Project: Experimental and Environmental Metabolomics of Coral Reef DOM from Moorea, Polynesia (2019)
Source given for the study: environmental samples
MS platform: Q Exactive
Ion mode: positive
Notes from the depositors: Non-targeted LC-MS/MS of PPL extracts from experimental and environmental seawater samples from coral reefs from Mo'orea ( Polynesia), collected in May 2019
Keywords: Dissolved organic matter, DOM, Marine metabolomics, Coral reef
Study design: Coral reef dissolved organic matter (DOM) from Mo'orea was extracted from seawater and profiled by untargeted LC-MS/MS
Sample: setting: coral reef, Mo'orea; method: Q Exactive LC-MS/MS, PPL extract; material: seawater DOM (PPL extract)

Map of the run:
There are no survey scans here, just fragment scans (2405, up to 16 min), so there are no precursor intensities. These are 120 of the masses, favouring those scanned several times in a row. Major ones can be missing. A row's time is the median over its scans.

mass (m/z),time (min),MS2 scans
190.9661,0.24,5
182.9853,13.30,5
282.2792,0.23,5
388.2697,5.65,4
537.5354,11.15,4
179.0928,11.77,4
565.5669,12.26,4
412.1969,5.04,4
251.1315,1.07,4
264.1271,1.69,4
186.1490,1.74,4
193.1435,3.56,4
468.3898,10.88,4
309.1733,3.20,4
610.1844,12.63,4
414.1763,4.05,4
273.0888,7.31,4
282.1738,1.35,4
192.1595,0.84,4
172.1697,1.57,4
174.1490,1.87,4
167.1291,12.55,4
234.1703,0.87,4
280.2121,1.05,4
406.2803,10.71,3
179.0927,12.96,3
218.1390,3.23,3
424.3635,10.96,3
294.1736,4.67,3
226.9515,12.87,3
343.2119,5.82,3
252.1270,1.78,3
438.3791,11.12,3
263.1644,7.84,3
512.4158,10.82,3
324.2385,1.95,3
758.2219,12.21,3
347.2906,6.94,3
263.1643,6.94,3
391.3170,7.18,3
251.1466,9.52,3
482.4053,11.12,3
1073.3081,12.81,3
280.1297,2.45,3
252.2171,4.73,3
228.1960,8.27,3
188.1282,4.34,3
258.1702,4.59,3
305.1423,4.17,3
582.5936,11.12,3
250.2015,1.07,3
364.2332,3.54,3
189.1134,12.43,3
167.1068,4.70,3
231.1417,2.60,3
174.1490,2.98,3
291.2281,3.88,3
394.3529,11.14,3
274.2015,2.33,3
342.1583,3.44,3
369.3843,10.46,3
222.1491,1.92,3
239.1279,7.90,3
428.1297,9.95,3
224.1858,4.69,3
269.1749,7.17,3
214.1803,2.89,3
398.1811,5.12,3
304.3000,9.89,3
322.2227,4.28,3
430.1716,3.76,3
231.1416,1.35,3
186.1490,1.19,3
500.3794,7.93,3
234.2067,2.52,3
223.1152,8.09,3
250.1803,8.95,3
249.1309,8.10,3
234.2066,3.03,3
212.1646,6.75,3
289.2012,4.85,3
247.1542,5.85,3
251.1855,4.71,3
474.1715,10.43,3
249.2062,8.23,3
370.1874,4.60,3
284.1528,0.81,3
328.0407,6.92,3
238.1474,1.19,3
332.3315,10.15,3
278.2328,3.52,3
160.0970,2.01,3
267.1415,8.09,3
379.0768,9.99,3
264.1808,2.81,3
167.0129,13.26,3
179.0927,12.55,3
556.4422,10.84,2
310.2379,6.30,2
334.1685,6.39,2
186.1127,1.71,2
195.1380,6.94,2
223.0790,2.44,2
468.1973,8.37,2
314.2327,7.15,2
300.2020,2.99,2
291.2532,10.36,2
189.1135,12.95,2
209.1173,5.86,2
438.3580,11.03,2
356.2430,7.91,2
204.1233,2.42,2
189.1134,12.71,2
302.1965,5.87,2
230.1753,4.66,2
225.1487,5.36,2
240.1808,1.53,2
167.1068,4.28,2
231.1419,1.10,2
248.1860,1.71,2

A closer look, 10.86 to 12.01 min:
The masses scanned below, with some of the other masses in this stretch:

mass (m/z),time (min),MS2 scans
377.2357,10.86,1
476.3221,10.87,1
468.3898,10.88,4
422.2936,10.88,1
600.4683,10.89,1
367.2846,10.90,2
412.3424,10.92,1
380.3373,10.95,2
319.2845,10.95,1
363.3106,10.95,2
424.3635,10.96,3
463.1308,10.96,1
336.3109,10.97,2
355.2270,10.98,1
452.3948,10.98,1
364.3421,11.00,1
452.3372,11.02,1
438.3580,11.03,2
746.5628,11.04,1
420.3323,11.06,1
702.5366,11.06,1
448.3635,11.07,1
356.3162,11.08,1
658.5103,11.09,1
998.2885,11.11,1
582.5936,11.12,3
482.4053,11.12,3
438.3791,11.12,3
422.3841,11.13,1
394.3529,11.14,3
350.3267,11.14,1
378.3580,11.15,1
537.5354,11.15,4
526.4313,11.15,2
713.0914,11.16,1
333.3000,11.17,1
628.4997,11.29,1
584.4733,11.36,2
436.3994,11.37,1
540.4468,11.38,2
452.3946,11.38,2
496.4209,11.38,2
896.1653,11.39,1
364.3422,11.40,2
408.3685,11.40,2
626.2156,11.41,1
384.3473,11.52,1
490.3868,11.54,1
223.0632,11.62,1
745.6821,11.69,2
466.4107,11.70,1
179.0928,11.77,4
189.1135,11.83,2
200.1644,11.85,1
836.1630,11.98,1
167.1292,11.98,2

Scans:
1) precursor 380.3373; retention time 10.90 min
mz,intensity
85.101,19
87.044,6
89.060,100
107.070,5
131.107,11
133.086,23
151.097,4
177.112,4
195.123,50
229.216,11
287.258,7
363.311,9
[M+NH4]+ of C20H42O5: 3,6,9,12-Tetraoxatetracosan-1-ol, CCCCCCCCCCCCOCCOCCOCCOCCO, or an isomer much like it. Class: Organooxygen compounds.
Chance of each structure for C20H42O5 [M+NH4]+: 3,6,9,12-Tetraoxatetracosan-1-ol, CCCCCCCCCCCCOCCOCCOCCOCCO: 0.32; CCCCCCCCCCOCCOCCOCC(C)OCC(C)O (in silico): 0.07; none of these: 0.61
Peak formulas, by exact mass: 363.311 = C20H43O5+ (NH3 lost); 287.258 = C17H35O3+; 195.123 = C8H19O5+; 151.097 = C6H15O4+; 131.107 = C7H15O2+; 107.070 = C4H11O3+; 87.044 = C4H7O2+; 85.101 = C6H13+

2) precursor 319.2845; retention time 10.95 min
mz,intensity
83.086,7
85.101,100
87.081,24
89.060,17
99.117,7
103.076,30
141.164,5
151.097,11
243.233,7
[M+H]+ of C18H38O4; a weak lead is Triethylene Glycol Monododecyl Ether, CCCCCCCCCCCCOCCOCCOCCO or something close to it. Class: Organooxygen compounds.
Peak formulas, by exact mass: 243.233 = C15H31O2+ (C3H8O2 lost); 151.097 = C6H15O4+; 141.164 = C10H21+; 103.076 = C5H11O2+; 99.117 = C7H15+; 87.081 = C5H11O+; 85.101 = C6H13+; 83.086 = C6H11+

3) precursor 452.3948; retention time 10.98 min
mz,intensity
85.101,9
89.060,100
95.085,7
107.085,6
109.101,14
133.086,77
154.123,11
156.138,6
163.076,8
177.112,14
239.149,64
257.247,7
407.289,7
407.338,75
[M+NH4]+ of C24H50O6; a weak lead is CCCCCCCCCCCCCCOCCOCCOCCOCCOCCO or something close to it. Class: Organooxygen compounds.
Chance of each structure for C24H50O6 [M+NH4]+: CCCCCCCCCCCCCCOCCOCCOCCOCCOCCO: 0.27; none of these: 0.73
Peak formulas, by exact mass: 407.338 = C22H47O6+ (C2H7N lost); 239.149 = C10H23O6+; 156.138 = C9H18NO+; 154.123 = C9H16NO+; 109.101 = C8H13+; 107.085 = C8H11+; 95.085 = C7H11+; 85.101 = C6H13+

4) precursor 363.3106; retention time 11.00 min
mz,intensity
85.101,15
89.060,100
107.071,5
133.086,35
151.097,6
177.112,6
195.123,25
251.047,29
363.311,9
Comes out with scan 1, and together they fit one molecule, C20H42O5, as [M+NH4]+ there and [M+H]+ here. That would make the ion C20H43O5+.
Peak formulas, by exact mass: 363.311 = C20H43O5+ precursor; 195.123 = C8H19O5+; 151.097 = C6H15O4+; 107.071 = C4H11O3+; 85.101 = C6H13+

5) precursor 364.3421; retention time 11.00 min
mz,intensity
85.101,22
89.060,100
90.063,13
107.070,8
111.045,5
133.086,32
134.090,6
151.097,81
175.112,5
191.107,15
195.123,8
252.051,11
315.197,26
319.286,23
[M+NH4]+ of C20H42O4; a weak lead is 2-[2-(2-tetradecoxyethoxy)ethoxy]ethanol, CCCCCCCCCCCCCCOCCOCCOCCO or something close to it. Class: Organooxygen compounds.
Peak formulas, by exact mass: 151.097 = C6H15O4+; 107.070 = C4H11O3+; 85.101 = C6H13+

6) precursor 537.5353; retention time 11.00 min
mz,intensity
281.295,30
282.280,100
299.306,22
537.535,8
[M+H]+ of C34H68N2O2; probably N-[2-(hexadecanoylamino)ethyl]hexadecanamide, CCCCCCCCCCCCCCCC(=O)NCCNC(=O)CCCCCCCCCCCCCCC or a near isomer. Class: Fatty Acyls.
Peak formulas, by exact mass: 537.535 = C34H69N2O2+ precursor; 299.306 = C18H39N2O+; 282.280 = C18H36NO+; 281.295 = C18H37N2+

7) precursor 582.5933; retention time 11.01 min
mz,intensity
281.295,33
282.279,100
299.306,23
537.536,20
Likely formula C36H72N2O2 ([M+NH4]+, ion C36H76N3O2+).
Chance of each structure for C36H72N2O2 [M+NH4]+: N-[2-(hexadecanoylamino)ethyl]octadecanamide, CCCCCCCCCCCCCCCCCC(=O)NCCNC(=O)CCCCCCCCCCCCCCC: 0.62; none of these: 0.38
Peak formulas, by exact mass: 537.536 = C34H69N2O2+ (C2H7N lost); 299.306 = C18H39N2O+; 282.279 = C18H36NO+; 281.295 = C18H37N2+

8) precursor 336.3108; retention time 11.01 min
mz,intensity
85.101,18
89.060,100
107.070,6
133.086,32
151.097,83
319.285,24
Appears at about the same time as scan 2, and the two masses fit one molecule, C18H38O4, as [M+H]+ there and [M+NH4]+ here. [M+NH4]+ of C18H38O4; probably Triethylene Glycol Monododecyl Ether, CCCCCCCCCCCCOCCOCCOCCO or a near isomer. Class: Organooxygen compounds.
Peak formulas, by exact mass: 319.285 = C18H39O4+ (NH3 lost); 151.097 = C6H15O4+; 107.070 = C4H11O3+; 85.101 = C6H13+

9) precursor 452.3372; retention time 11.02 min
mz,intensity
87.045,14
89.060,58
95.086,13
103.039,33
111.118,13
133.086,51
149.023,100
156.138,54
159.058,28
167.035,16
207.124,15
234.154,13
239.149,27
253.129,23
The ion is C26H46NO5+. A better scan would help confirm this.
Peak formulas, by exact mass: 207.124 = C9H19O5+; 167.035 = C8H7O4+; 156.138 = C9H18NO+; 149.023 = C8H5O3+; 111.118 = C8H15+; 103.039 = C4H7O3+; 95.086 = C7H11+; 87.045 = C4H7O2+

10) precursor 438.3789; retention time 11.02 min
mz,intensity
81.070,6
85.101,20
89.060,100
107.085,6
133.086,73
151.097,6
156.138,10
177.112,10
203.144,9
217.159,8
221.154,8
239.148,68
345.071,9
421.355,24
Likely formula C23H48O6 ([M+NH4]+, ion C23H52NO6+). Class: Organooxygen compounds.
Chance of each structure for C23H48O6 [M+NH4]+: 2-[2-[2-[2-(2-tridecoxyethoxy)ethoxy]ethoxy]ethoxy]ethanol, CCCCCCCCCCCCCOCCOCCOCCOCCOCCO: 0.35; none of these: 0.65
Peak formulas, by exact mass: 221.154 = C14H21O2+; 217.159 = C15H21O+; 203.144 = C14H19O+; 156.138 = C9H18NO+; 151.097 = C6H15O4+; 107.085 = C8H11+; 85.101 = C6H13+; 81.070 = C6H9+

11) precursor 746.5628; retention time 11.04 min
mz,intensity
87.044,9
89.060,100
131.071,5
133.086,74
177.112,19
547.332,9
Best ion formula, uncertain: C37H80NO13+. Class: Organooxygen compounds.
Chance of each structure for C37H76O13 [M+NH4]+: CCCCCCCCCCCCCOCCOCCOCCOCCOCCOCCOCCOCCOCCOCCOCCOCCO: 0.16; CCCCCCCCCCCC(C)OCCOCCOCCOCCOCCOCCOCCOCCOCCOCCOCCOCCO (in silico): 0.06; none of these: 0.78
Peak formulas, by exact mass: 547.332 = C24H51O13+; 177.112 = C8H17O4+; 133.086 = C6H13O3+; 131.071 = C6H11O3+; 89.060 = C4H9O2+; 87.044 = C4H7O2+

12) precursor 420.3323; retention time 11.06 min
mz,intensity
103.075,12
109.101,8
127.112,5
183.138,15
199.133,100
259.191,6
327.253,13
[M+NH4]+ of C22H42O6; a weak lead is Bis(2-butoxyethyl) decanedioate, CCCCOCCOC(=O)CCCCCCCCC(=O)OCCOCCCC or something close to it.
Peak formulas, by exact mass: 327.253 = C19H35O4+; 259.191 = C14H27O4+; 199.133 = C11H19O3+; 183.138 = C11H19O2+; 127.112 = C8H15O+; 109.101 = C8H13+; 103.075 = C5H11O2+

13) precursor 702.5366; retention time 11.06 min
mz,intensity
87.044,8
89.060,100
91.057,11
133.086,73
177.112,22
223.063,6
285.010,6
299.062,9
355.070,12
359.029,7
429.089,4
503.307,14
Best ion formula, uncertain: C35H76NO12+.
Chance of each structure for C35H72O12 [M+NH4]+: CCCCCCCCCCCCCOCCOCCOCCOCCOCCOCCOCCOCCOCCOCCOCCO: 0.41; none of these: 0.59
Peak formulas, by exact mass: 503.307 = C22H47O12+; 177.112 = C8H17O4+; 133.086 = C6H13O3+; 89.060 = C4H9O2+; 87.044 = C4H7O2+

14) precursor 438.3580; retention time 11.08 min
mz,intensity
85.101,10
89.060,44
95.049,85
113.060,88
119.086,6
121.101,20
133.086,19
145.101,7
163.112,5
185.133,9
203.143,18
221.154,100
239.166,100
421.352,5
Best ion formula, uncertain: C26H48NO4+.
Peak formulas, by exact mass: 221.154 = C14H21O2+; 203.143 = C14H19O+; 185.133 = C14H17+; 163.112 = C11H15O+; 145.101 = C11H13+; 121.101 = C9H13+; 119.086 = C9H11+; 113.060 = C6H9O2+; 95.049 = C6H7O+; 85.101 = C6H13+

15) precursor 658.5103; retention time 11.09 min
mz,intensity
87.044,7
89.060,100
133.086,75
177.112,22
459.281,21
Likely formula C33H68O11 ([M+NH4]+, ion C33H72NO11+). Class: Organooxygen compounds.
Chance of each structure for C33H68O11 [M+NH4]+: C13-Alcohol-10-ethoxylate, CCCCCCCCCCCCCOCCOCCOCCOCCOCCOCCOCCOCCOCCOCCO: 0.23; CCCCCCCCCCCC(C)OCCOCCOCCOCCOCCOCCOCCOCCOCCOCCO: 0.20; CC(C)CCCCCCCCCCOCCOCCOCCOCCOCCOCCOCCOCCOCCOCCO: 0.05; none of these: 0.52
Peak formulas, by exact mass: 459.281 = C20H43O11+; 177.112 = C8H17O4+; 133.086 = C6H13O3+; 89.060 = C4H9O2+; 87.044 = C4H7O2+

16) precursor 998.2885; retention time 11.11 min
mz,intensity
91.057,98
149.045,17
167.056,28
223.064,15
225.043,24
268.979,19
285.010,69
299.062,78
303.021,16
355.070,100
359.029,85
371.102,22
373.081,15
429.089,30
Reads as siloxane background ion.

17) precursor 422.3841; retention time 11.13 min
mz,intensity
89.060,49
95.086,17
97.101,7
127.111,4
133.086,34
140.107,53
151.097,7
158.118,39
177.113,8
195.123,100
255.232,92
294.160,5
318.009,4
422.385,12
Best ion formula, uncertain: C23H52NO5+.
Peak formulas, by exact mass: 422.385 = C23H52NO5+ precursor; 195.123 = C8H19O5+; 158.118 = C8H16NO2+; 151.097 = C6H15O4+; 127.111 = C8H15O+; 97.101 = C7H13+; 95.086 = C7H11+

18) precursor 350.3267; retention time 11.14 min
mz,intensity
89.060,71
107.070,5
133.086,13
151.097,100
[M+NH4]+ of C19H40O4; a weak lead is 2-[2-(2-tridecoxyethoxy)ethoxy]ethanol, CCCCCCCCCCCCCOCCOCCOCCO or something close to it. Class: Organooxygen compounds.
Peak formulas, by exact mass: 151.097 = C6H15O4+; 107.070 = C4H11O3+

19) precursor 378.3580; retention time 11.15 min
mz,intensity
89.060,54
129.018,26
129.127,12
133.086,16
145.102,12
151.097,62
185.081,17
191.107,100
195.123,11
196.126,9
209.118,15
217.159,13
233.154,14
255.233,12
Best ion formula, uncertain: C21H48NO4+.

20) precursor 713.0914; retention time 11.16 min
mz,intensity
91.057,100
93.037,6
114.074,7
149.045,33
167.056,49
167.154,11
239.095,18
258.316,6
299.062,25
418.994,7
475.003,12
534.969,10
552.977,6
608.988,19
Reads as siloxane background ion.

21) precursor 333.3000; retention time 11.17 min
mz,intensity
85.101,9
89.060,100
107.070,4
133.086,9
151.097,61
Elutes with scan 18, and together they fit one molecule, C19H40O4, as [M+NH4]+ there and [M+H]+ here. [M+H]+ of C19H40O4; a weak lead is 2-[2-(2-tridecoxyethoxy)ethoxy]ethanol, CCCCCCCCCCCCCOCCOCCOCCO or something close to it. Class: Organooxygen compounds.
Peak formulas, by exact mass: 151.097 = C6H15O4+; 107.070 = C4H11O3+; 85.101 = C6H13+

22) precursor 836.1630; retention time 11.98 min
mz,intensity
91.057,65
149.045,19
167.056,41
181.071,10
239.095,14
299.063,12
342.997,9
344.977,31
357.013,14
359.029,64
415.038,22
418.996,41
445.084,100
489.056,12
By mass alone: 149.045 C5H9O5+.

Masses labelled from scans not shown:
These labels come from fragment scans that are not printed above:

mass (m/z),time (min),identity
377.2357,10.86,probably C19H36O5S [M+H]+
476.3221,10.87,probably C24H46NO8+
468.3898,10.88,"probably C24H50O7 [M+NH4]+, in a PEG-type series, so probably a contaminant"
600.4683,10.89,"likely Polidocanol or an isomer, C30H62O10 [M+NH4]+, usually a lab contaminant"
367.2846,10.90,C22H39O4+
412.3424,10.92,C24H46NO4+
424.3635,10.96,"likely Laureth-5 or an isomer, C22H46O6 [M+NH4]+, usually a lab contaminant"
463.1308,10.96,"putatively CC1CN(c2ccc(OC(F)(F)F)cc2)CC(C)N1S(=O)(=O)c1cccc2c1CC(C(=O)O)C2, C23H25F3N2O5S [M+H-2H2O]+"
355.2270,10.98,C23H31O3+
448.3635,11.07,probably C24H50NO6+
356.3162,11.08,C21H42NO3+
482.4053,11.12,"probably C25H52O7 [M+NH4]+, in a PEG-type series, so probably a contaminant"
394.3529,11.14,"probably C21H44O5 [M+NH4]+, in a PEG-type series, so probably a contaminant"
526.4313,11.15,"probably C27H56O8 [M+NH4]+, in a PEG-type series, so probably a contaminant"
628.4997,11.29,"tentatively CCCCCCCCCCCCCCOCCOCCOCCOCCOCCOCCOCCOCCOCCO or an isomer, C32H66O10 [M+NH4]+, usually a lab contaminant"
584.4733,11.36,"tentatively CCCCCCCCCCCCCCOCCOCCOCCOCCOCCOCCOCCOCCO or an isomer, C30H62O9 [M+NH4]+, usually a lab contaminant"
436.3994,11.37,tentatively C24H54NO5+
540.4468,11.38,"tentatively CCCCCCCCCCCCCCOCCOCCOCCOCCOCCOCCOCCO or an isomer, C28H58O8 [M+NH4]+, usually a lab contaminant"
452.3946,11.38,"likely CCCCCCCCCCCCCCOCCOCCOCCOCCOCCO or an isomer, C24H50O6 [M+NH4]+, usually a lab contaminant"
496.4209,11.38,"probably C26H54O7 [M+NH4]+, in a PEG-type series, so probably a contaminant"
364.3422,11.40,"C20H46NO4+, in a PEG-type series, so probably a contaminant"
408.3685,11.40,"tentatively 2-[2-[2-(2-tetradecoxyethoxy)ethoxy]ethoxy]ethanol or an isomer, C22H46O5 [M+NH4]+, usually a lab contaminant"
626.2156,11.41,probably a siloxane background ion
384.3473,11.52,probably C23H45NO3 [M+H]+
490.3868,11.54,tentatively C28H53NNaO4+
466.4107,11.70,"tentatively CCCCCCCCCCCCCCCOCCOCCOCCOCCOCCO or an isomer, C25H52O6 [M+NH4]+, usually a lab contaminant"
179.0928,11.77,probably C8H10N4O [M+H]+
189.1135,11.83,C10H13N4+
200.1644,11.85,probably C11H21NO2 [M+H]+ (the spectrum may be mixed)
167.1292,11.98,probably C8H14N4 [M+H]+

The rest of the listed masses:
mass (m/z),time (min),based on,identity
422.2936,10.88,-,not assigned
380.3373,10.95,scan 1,"3,6,9,12-Tetraoxatetracosan-1-ol or an isomer, C20H42O5 [M+NH4]+, usually a lab contaminant"
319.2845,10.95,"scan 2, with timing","probably [M+H]+ of the molecule that gives 336.3109 (likely Triethylene Glycol Monododecyl Ether or an isomer), usually a lab contaminant"
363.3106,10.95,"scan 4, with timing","probably [M+H]+ of the molecule that gives 380.3373 (3,6,9,12-Tetraoxatetracosan-1-ol or an isomer), usually a lab contaminant"
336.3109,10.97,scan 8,"likely Triethylene Glycol Monododecyl Ether or an isomer, C18H38O4 [M+NH4]+, usually a lab contaminant"
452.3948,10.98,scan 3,"tentatively CCCCCCCCCCCCCCOCCOCCOCCOCCOCCO or an isomer, C24H50O6 [M+NH4]+, usually a lab contaminant"
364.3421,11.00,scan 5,"tentatively 2-[2-(2-tetradecoxyethoxy)ethoxy]ethanol or an isomer, C20H42O4 [M+NH4]+, usually a lab contaminant"
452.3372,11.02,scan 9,probably C26H46NO5+
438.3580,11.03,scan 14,tentatively C26H48NO4+
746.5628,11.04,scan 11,tentatively C37H80NO13+
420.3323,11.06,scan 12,"tentatively Bis(2-butoxyethyl) decanedioate or an isomer, C22H42O6 [M+NH4]+, usually a lab contaminant"
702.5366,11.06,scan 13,tentatively C35H76NO12+
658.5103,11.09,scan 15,probably C33H68O11 [M+NH4]+
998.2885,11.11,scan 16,probably a siloxane background ion
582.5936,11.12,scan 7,probably C36H72N2O2 [M+NH4]+
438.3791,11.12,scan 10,"probably C23H48O6 [M+NH4]+, in a PEG-type series, so probably a contaminant"
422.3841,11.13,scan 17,tentatively C23H52NO5+
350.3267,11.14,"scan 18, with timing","probably [M+NH4]+ of the molecule that gives 333.3000 (tentatively 2-[2-(2-tridecoxyethoxy)ethoxy]ethanol or an isomer), usually a lab contaminant"
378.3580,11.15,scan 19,tentatively C21H48NO4+
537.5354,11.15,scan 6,"likely N-[2-(hexadecanoylamino)ethyl]hexadecanamide or an isomer, C34H68N2O2 [M+H]+, usually a lab contaminant"
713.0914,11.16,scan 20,probably a siloxane background ion
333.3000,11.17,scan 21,"tentatively 2-[2-(2-tridecoxyethoxy)ethoxy]ethanol or an isomer, C19H40O4 [M+H]+, usually a lab contaminant"
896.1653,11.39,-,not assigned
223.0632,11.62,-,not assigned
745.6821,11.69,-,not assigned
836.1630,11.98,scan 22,not assigned

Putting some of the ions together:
- At 10.95 min, 2 masses probably come from one molecule, 3,6,9,12-Tetraoxatetracosan-1-ol or an isomer (C20H42O5), usually a lab contaminant: 380.3373 [M+NH4]+ and 363.3106 [M+H]+.
- At 10.97 min, 2 masses probably come from one molecule, likely Triethylene Glycol Monododecyl Ether or an isomer (C18H38O4), usually a lab contaminant: 336.3109 [M+NH4]+ and 319.2845 [M+H]+.
- At 11.17 min, 2 masses probably come from one molecule, tentatively 2-[2-(2-tridecoxyethoxy)ethoxy]ethanol or an isomer (C19H40O4), usually a lab contaminant: 333.3000 [M+H]+ and 350.3267 [M+NH4]+.